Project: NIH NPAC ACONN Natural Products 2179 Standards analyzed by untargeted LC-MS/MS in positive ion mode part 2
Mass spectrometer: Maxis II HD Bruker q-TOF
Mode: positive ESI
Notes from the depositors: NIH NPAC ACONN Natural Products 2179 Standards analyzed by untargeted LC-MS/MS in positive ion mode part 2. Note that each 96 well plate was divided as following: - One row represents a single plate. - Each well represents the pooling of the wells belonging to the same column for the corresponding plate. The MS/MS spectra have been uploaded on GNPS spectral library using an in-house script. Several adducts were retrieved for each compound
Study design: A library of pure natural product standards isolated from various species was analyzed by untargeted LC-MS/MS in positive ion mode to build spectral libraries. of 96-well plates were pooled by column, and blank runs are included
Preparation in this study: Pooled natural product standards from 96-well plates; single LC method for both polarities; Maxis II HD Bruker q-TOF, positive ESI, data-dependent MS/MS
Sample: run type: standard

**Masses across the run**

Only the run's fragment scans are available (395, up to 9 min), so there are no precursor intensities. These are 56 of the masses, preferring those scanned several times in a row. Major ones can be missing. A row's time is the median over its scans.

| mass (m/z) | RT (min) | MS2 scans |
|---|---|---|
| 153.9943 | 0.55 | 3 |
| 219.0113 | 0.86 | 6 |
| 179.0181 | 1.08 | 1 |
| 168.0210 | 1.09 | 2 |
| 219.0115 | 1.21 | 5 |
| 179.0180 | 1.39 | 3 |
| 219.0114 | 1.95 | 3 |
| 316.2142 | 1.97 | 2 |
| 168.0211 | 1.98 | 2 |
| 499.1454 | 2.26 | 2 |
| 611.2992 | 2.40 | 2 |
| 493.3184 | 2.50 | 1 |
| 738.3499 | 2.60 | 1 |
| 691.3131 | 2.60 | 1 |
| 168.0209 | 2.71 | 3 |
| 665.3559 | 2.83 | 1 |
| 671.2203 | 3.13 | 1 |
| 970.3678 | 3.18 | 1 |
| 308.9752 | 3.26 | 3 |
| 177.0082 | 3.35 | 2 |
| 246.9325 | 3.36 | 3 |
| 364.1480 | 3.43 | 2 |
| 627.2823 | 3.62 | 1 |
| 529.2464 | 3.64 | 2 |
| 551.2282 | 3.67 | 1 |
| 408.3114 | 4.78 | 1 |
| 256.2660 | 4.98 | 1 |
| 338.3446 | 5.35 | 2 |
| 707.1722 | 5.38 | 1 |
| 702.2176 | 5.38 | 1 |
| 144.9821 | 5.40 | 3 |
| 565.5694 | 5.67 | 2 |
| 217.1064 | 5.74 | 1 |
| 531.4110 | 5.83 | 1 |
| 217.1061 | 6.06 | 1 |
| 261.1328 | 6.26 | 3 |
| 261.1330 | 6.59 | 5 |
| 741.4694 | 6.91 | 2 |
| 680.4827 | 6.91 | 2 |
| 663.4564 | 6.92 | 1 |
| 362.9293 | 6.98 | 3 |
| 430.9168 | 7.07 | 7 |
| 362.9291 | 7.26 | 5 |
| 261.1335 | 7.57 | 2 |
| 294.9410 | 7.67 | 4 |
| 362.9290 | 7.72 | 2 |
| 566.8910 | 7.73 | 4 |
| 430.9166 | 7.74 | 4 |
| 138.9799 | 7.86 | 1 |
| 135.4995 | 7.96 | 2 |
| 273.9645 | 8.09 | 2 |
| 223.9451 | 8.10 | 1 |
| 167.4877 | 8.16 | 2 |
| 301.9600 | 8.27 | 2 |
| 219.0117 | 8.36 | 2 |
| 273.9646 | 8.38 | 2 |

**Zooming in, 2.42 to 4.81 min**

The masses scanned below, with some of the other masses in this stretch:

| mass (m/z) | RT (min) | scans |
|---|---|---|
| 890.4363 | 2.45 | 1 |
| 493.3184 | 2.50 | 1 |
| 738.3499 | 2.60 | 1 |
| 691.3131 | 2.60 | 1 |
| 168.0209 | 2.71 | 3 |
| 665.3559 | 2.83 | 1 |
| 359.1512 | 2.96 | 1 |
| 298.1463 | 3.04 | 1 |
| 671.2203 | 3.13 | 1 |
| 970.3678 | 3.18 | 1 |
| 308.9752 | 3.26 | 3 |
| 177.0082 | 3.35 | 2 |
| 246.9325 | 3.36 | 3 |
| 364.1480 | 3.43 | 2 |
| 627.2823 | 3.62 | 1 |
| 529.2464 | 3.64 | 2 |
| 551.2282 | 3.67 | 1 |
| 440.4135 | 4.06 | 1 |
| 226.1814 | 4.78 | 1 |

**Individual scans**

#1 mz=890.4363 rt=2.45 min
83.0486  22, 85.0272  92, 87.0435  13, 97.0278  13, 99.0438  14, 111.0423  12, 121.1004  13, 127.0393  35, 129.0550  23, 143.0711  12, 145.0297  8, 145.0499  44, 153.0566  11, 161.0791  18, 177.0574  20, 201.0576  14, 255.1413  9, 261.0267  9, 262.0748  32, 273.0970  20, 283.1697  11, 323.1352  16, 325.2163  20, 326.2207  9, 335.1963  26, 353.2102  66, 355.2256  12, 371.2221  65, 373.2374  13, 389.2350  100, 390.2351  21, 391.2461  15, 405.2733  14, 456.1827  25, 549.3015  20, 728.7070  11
Ion formula C42H68NO19+; adduct and structure open. Estimated probability 0.93. Class: Steroids and steroid derivatives.

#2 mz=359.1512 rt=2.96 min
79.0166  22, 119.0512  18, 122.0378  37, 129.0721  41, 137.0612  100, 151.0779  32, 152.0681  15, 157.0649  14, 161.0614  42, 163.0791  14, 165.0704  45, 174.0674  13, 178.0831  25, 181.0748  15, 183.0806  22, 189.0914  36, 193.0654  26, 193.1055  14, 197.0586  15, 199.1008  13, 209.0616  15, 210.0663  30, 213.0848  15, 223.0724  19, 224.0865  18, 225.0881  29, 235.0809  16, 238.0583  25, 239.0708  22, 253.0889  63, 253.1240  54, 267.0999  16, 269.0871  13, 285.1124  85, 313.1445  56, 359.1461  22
Ion formula C20H23O6+; adduct and structure open. Estimated probability 1.00.
Structure candidates for C20H22O6 [M+H]+, most likely first:
pinoresinol, COc1cc(C2OCC3C(c4ccc(O)c(OC)c4)OCC23)ccc1O 5%
COc1cc(C(c2ccc(O)c(OC)c2)C2COC(=O)C2C)ccc1O 5%
not listed 90%

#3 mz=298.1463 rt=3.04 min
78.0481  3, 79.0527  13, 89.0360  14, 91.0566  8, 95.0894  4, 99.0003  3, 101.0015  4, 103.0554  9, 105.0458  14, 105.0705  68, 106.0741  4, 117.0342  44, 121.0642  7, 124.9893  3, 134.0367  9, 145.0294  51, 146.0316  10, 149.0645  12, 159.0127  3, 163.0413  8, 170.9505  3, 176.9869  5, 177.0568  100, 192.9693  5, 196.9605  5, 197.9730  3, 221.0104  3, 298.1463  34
Ion formula C18H20NO3+; adduct and structure open. Estimated probability 1.00. Class: Cinnamic acids and derivatives.

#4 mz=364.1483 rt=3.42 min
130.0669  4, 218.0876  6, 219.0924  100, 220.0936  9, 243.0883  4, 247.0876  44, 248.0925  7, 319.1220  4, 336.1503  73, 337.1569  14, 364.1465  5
Likely formula C24H17N3O ([M+H]+, ion C24H18N3O+). Estimated probability 0.98. Class: Indoles and derivatives.

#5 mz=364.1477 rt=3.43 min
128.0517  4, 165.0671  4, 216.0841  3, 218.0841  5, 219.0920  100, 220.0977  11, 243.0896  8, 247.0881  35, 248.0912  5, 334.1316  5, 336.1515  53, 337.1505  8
Likely formula C24H17N3O ([M+H]+, ion C24H18N3O+). Estimated probability 0.98. Class: Indoles and derivatives.

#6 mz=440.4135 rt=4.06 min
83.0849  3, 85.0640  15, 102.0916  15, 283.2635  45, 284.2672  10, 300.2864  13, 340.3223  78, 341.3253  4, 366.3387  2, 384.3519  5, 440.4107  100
Likely formula C27H53NO3 ([M+H]+, ion C27H54NO3+). Estimated probability 0.93.
Structure candidates for C27H53NO3 [M+H]+, most likely first:
CCCCCCCCCCCCCCCC(=O)OCCN1C(C)(C)CC(O)CC1(C)C (in silico) 20%
not listed 80%

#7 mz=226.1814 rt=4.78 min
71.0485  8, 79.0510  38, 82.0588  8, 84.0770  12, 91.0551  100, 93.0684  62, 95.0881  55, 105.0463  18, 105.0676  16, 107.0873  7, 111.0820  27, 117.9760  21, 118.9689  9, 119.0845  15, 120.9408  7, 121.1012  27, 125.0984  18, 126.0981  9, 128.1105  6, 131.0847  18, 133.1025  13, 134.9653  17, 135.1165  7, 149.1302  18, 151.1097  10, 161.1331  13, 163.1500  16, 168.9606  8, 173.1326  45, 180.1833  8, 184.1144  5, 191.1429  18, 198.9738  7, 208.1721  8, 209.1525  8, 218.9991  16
Ion formula C13H24NO2+; adduct and structure open. Estimated probability 0.92.

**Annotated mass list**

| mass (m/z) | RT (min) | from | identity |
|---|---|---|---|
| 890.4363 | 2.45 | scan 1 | C42H68NO19+ |
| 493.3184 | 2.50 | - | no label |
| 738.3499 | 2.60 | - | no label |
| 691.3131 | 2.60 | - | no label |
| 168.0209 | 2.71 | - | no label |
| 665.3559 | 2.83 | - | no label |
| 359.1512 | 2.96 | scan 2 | C20H23O6+ |
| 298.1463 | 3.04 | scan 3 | C18H20NO3+ |
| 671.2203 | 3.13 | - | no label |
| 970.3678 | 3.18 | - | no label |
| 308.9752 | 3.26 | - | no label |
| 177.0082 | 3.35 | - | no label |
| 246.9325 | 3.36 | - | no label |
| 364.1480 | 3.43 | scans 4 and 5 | probably C24H17N3O [M+H]+ |
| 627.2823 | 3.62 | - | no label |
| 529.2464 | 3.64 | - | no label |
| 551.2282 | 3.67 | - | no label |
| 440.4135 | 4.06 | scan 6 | probably C27H53NO3 [M+H]+ |
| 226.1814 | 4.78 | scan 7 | C13H24NO2+ |